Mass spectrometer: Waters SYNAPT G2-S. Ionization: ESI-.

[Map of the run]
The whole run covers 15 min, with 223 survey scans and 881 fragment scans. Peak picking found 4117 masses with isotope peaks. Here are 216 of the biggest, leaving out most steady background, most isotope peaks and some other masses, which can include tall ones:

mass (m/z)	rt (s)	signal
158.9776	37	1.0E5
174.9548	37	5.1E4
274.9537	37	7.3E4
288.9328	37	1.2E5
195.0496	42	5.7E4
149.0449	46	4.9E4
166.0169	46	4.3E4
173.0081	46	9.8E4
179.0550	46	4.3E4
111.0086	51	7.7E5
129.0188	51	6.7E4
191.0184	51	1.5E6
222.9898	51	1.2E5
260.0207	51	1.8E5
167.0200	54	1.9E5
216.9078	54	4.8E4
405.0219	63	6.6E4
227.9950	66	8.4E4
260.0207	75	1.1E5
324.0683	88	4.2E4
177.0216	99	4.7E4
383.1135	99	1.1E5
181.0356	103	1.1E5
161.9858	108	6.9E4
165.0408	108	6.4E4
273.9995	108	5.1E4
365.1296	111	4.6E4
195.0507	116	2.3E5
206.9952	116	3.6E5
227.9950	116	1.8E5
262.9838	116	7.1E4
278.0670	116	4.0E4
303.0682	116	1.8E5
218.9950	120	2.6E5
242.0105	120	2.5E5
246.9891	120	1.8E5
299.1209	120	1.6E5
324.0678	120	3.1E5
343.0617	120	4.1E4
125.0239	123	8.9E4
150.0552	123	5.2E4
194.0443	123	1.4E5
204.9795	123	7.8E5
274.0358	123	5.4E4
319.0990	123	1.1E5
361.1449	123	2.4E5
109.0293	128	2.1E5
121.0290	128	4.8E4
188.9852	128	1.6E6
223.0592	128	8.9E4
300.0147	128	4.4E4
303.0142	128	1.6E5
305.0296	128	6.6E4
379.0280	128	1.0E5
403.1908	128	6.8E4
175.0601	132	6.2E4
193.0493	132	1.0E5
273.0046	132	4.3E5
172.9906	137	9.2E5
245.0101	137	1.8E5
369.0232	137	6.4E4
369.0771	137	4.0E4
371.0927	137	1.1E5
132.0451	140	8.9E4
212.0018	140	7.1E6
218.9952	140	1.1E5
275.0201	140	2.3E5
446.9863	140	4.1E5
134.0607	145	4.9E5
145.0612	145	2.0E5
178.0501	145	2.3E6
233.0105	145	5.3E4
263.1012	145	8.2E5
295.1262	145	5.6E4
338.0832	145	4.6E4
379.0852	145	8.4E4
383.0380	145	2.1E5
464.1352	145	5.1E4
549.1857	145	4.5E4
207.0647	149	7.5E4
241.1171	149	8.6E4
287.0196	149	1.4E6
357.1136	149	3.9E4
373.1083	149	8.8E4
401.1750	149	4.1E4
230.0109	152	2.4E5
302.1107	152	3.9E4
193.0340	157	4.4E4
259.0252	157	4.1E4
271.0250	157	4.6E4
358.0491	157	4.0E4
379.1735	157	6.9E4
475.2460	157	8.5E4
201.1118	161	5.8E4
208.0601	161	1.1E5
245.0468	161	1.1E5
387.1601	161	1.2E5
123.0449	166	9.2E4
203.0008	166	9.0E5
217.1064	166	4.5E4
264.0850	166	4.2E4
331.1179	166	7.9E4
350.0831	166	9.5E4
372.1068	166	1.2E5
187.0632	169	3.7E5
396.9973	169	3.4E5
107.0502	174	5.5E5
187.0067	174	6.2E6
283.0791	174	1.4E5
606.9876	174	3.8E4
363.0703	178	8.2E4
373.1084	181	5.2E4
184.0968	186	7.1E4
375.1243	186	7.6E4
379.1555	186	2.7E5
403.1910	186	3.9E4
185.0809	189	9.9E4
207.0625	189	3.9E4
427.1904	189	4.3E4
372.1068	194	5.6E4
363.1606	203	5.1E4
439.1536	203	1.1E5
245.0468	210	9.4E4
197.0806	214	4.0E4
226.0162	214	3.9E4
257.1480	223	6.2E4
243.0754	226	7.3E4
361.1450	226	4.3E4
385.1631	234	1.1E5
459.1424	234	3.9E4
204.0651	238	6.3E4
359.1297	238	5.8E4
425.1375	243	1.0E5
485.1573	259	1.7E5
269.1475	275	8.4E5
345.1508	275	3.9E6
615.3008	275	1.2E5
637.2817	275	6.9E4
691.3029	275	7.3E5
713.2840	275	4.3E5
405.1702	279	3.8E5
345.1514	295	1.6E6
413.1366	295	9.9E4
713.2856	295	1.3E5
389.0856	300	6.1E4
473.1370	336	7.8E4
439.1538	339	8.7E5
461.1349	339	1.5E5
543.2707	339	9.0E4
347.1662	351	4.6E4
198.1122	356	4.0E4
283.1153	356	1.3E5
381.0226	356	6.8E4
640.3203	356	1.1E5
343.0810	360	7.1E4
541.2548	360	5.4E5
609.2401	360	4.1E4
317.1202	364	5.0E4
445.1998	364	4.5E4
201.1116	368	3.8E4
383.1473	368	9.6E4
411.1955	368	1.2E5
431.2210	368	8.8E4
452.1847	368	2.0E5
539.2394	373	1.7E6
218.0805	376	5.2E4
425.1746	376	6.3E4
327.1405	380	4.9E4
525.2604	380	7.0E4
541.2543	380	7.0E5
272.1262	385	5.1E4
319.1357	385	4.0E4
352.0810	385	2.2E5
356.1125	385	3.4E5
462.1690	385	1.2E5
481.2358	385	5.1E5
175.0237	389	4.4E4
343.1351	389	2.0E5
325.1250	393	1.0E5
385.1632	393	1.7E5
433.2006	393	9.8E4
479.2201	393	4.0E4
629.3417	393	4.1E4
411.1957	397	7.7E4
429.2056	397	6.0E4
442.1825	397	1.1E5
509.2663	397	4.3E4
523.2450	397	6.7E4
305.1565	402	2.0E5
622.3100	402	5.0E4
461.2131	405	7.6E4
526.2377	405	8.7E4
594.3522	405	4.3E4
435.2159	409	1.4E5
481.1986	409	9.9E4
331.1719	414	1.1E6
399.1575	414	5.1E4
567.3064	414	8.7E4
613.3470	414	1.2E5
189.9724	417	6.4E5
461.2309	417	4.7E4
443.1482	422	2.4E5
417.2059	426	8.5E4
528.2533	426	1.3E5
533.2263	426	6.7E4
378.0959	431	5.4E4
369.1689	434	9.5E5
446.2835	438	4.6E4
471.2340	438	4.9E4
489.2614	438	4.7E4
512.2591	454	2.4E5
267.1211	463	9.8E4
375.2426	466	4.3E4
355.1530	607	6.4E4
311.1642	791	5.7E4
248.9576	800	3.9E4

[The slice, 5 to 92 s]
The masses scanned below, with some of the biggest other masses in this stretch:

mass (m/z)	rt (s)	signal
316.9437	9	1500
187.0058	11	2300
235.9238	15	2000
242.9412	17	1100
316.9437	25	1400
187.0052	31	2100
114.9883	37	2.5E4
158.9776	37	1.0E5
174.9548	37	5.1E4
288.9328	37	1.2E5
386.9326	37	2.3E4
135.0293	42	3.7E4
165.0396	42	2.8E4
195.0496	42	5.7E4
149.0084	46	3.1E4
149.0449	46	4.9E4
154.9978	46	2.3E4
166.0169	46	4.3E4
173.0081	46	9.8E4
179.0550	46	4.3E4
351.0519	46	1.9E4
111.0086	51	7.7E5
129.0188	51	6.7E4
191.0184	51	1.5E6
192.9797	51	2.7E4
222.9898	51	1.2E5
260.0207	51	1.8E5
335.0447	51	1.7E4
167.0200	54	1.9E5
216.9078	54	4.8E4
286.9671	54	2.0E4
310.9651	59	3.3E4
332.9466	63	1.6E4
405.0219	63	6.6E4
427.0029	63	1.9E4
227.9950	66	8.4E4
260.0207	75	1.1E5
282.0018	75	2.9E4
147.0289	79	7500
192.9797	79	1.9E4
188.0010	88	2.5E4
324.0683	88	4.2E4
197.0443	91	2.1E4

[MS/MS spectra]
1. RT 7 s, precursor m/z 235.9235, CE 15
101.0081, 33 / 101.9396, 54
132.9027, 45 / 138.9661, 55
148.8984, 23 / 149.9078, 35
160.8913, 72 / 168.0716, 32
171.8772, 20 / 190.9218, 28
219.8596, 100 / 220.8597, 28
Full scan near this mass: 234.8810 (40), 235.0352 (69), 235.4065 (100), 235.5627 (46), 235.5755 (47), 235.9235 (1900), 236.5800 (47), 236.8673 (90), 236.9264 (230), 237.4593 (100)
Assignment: Reads as inorganic or metal-containing ion. A better scan would help confirm this. Estimated probability 0.78.

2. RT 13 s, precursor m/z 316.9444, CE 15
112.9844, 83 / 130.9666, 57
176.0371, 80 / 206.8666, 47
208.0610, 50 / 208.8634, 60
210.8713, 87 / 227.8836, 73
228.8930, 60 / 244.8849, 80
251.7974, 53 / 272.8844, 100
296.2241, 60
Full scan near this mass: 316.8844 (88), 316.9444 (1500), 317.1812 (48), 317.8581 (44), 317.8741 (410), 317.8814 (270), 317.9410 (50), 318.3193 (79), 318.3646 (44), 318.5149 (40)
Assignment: Reads as inorganic or metal-containing ion. A better scan would help confirm this. Estimated probability 0.74.

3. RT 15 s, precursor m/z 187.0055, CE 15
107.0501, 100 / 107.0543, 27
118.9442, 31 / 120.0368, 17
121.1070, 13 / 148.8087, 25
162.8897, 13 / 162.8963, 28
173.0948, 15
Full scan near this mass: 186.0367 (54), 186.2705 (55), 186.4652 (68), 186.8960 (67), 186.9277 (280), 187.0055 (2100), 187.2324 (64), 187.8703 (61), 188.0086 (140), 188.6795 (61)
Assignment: Ion formula C7H7O4S-; adduct and structure open. A better scan would help confirm this. Much of the strong signal is not assigned to this ion.

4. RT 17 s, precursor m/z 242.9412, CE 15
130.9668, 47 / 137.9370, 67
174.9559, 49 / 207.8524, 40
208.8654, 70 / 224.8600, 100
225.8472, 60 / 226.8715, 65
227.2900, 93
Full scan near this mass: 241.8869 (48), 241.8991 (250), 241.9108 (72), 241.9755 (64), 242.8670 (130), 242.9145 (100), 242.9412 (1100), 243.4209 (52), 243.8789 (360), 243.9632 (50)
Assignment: Reads as inorganic or metal-containing ion. A better scan would help confirm this. Estimated probability 0.78.

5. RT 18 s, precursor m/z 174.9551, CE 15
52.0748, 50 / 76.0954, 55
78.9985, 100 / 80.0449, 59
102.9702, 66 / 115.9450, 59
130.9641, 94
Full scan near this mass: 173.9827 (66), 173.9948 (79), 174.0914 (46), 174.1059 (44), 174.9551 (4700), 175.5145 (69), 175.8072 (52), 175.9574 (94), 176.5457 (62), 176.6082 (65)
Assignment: Reads as inorganic or metal-containing ion. A better scan would help confirm this. Estimated probability 0.78.

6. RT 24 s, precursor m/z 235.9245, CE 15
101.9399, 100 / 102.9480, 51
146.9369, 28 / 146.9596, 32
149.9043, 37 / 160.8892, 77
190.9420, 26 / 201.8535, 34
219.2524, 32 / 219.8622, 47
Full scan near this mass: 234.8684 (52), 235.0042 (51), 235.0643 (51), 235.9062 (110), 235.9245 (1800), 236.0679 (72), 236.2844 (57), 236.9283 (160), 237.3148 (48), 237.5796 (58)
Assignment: Reads as inorganic or metal-containing ion. A better scan would help confirm this. Estimated probability 0.78.

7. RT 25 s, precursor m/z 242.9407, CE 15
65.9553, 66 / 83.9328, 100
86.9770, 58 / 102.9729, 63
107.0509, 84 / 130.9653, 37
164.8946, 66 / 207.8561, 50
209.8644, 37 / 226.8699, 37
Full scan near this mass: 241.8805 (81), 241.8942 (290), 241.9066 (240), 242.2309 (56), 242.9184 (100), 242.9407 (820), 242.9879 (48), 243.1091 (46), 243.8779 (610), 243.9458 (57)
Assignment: Reads as inorganic or metal-containing ion. A better scan would help confirm this. Estimated probability 0.78.

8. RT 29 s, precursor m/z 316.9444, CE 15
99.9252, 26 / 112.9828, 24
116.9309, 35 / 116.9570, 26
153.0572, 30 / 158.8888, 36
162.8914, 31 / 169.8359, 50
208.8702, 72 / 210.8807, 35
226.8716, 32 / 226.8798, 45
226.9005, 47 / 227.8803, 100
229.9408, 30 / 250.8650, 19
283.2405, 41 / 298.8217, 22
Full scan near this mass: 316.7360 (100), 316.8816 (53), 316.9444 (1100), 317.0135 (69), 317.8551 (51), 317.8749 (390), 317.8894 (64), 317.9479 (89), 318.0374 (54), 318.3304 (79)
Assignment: Reads as inorganic or metal-containing ion. A better scan would help confirm this. Estimated probability 0.78.

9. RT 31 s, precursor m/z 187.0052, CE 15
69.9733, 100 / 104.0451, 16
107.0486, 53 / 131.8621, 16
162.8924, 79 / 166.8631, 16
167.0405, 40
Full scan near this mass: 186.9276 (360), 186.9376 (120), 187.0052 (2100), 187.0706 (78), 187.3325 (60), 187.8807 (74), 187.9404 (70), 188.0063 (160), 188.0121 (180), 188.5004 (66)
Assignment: Ion formula C7H7O4S-; adduct and structure open. A better scan would help confirm this. Much of the strong signal is not assigned to this ion.

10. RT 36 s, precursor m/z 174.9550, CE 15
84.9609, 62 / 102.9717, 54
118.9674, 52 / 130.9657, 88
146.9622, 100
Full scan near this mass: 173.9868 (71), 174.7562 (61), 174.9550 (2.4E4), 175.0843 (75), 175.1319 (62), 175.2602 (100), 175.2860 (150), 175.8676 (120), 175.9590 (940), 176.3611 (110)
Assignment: Reads as inorganic or metal-containing ion. Estimated probability 0.80.

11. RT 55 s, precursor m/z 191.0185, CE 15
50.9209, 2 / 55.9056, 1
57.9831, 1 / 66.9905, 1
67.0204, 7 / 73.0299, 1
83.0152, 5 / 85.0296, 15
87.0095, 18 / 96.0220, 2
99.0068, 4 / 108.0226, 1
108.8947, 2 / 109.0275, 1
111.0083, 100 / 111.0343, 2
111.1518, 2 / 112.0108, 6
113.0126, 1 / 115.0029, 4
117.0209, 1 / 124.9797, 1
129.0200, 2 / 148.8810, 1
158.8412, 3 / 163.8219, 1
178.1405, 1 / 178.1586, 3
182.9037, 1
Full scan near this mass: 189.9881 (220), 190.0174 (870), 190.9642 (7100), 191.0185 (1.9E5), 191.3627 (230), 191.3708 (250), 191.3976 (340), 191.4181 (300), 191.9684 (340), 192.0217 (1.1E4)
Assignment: [M-H]- of C6H8O7, probably Citric acid, O=C(O)CC(O)(CC(=O)O)C(=O)O. Estimated probability 0.90.
Structure candidates for C6H8O7 [M-H]-, most likely first:
Citric acid, O=C(O)CC(O)(CC(=O)O)C(=O)O: 90%
something else: 10%
Annotated peaks:
m/z 111.0083 C5H3O3- (loss of CH4O4)
m/z 87.0095 C3H3O3-
m/z 85.0296 C4H5O2-
m/z 83.0152 C4H3O2-

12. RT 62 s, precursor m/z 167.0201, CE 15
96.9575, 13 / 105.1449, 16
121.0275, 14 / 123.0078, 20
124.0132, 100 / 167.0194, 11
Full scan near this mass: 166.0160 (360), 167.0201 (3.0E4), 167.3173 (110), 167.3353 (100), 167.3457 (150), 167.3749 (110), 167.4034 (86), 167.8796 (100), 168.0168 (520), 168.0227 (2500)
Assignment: Ion formula C5H3N4O3-; adduct and structure open. A better scan would help confirm this. Much of the strong signal is not assigned to this ion.

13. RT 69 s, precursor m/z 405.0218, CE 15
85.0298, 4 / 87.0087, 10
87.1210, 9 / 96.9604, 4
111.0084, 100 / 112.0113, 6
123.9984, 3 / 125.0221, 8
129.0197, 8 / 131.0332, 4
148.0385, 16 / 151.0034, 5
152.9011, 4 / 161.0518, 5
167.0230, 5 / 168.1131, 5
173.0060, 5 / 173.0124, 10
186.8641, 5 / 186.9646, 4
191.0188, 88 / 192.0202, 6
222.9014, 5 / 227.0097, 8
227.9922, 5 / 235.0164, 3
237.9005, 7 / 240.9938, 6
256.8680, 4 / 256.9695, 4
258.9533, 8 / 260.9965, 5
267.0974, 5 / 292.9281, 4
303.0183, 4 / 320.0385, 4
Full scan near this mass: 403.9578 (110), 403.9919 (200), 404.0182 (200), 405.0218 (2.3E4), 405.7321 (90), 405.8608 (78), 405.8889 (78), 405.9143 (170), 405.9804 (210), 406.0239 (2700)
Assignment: Ranked ion formulas (unconfirmed): C17H13N2O6S2-, score 0.22.

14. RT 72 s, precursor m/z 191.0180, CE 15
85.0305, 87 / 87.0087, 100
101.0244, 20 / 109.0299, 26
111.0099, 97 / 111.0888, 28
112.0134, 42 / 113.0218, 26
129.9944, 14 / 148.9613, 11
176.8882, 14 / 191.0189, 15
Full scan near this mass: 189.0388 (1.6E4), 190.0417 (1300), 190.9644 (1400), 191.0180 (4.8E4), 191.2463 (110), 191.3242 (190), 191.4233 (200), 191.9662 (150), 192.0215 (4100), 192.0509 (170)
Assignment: Tentatively Citric acid, O=C(O)CC(O)(CC(=O)O)C(=O)O (C6H8O7, [M-H]-). Estimated probability 0.61.
Structure candidates for C6H8O7 [M-H]-, most likely first:
Citric acid, O=C(O)CC(O)(CC(=O)O)C(=O)O: 61%
2-[(3R)-3,5,5-trihydroxy-2-oxooxolan-3-yl]acetic acid, O=C(O)CC1(O)CC(O)(O)OC1=O: 5%
2-(dioxiran-3-ylmethyl)-2-hydroxybutanedioic acid, O=C(O)CC(O)(CC1OO1)C(=O)O: 4%
something else: 30%
Annotated peaks:
m/z 191.0189 precursor
m/z 111.0099 C5H3O3- (loss of CH4O4)
m/z 101.0244 C4H5O3- (loss of C2H2O4)
m/z 87.0087 C3H3O3-
m/z 85.0305 C4H5O2-

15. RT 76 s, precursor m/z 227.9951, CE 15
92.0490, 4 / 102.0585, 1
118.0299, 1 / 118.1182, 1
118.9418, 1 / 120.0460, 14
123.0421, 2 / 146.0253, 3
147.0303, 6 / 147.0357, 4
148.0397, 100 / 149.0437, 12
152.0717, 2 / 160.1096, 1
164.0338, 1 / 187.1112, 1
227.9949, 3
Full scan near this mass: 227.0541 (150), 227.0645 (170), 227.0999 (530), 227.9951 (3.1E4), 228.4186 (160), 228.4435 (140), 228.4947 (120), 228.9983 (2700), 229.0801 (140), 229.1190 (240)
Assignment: C8H6NO5S-; most likely C8H7NO5S as [M-H]-. No structure assigned. A better scan would help confirm this. Estimated probability 0.88.
Structure candidates for C8H7NO5S [M-H]-, most likely first:
3-hydroxyindolin-2-one sulfate, O=S(=O)(O)OC1C(O)=Nc2ccccc21: 12%
(2-oxo-1,3-dihydroindol-5-yl) hydrogen sulfate, O=C1Cc2cc(OS(=O)(=O)O)ccc2N1: 5%
(5-hydroxy-1H-indol-6-yl) hydrogen sulfate, O=S(=O)(O)Oc1cc2[nH]ccc2cc1O: 3%
something else: 80%
Annotated peaks:
m/z 227.9949 precursor
m/z 148.0397 C8H6NO2- (loss of SO3)
m/z 120.0460 C7H6NO-

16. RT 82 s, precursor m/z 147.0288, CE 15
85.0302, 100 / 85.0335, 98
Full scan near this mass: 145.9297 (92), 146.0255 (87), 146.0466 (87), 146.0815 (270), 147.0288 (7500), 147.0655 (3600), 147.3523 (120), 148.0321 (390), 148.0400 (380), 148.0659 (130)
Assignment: C5H7O5-; most likely C5H8O5 as [M-H]-. No structure assigned. A better scan would help confirm this. Estimated probability 0.85.
Structure candidates, most likely first:
Citramalic acid, CC(O)(CC(=O)O)C(=O)O as [M-H]-: 33%
Pyruvic acid, CC(=O)C(=O)O as [M+CH3COO]-: 11%
3-formyl-3,4-dihydroxybutanoic acid, O=CC(O)(CO)CC(=O)O as [M-H]-: 5%
something else: 51%
Annotated peaks:
m/z 85.0302 C4H5O2- (loss of CH2O3)

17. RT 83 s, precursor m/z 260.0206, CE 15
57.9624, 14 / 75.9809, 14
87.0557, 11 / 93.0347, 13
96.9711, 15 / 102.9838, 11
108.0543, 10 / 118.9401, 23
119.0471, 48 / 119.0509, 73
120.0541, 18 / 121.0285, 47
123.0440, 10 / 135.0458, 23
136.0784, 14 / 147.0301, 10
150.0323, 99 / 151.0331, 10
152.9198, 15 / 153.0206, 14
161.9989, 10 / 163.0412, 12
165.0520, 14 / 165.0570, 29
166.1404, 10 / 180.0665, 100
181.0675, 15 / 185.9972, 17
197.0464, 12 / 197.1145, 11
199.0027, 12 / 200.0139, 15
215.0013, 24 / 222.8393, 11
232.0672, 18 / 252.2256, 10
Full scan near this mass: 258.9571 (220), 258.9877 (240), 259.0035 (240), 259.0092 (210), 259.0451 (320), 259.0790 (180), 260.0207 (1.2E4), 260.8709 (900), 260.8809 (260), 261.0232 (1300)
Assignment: Unknown.

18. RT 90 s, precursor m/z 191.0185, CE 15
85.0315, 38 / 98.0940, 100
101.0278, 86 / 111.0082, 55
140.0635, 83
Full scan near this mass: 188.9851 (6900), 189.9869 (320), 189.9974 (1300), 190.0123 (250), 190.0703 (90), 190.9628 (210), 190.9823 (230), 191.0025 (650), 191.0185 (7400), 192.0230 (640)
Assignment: Ion formula probably C6H7O7-. A better scan would help confirm this. Much of the strong signal is not assigned to this ion.

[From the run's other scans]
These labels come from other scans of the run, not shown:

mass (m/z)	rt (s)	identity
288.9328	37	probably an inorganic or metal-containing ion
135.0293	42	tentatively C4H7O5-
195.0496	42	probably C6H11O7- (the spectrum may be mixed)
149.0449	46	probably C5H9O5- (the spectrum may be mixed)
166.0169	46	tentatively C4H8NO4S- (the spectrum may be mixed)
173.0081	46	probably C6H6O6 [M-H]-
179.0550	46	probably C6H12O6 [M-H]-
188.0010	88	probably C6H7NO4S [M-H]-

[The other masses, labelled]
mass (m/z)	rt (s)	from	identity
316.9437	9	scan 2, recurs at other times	probably an inorganic or metal-containing ion (perhaps background, or a peak's tail)
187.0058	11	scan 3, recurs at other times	probably C7H7O4S- (the spectrum may be mixed) (perhaps background, or a peak's tail)
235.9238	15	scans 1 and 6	probably an inorganic or metal-containing ion
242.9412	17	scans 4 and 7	probably an inorganic or metal-containing ion
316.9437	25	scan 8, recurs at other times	probably an inorganic or metal-containing ion (perhaps background, or a peak's tail)
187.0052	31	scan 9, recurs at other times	probably C7H7O4S- (the spectrum may be mixed) (perhaps background, or a peak's tail)
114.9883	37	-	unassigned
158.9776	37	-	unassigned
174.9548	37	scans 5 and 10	probably an inorganic or metal-containing ion
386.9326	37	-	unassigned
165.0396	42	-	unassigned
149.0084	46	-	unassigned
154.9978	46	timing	probably [M-H-H2O]- of the molecule that gives 173.0081 (C6H6O6)
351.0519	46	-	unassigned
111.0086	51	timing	probably an in-source fragment of the molecule that gives 191.0184 (likely Citric acid)
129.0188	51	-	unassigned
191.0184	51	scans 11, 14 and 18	likely Citric acid, C6H8O7 [M-H]-
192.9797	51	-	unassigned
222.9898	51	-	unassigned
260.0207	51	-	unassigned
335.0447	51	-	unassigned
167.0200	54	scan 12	probably C5H3N4O3- (the spectrum may be mixed)
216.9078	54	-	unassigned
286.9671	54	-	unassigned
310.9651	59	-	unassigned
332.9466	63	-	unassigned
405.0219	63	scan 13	unassigned
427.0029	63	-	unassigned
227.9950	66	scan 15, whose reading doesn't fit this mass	unassigned
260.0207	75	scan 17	unassigned
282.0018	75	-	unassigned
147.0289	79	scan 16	probably C5H8O5 [M-H]-
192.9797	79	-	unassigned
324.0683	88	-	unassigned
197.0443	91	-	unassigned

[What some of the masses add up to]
- At 46 s, 2 masses probably come from one molecule, C6H6O6: 173.0081 [M-H]- and 154.9978 [M-H-H2O]-.
- At 51 s, 2 masses probably come from one molecule, likely Citric acid (C6H8O7): 191.0184 [M-H]- and 111.0086 fragment.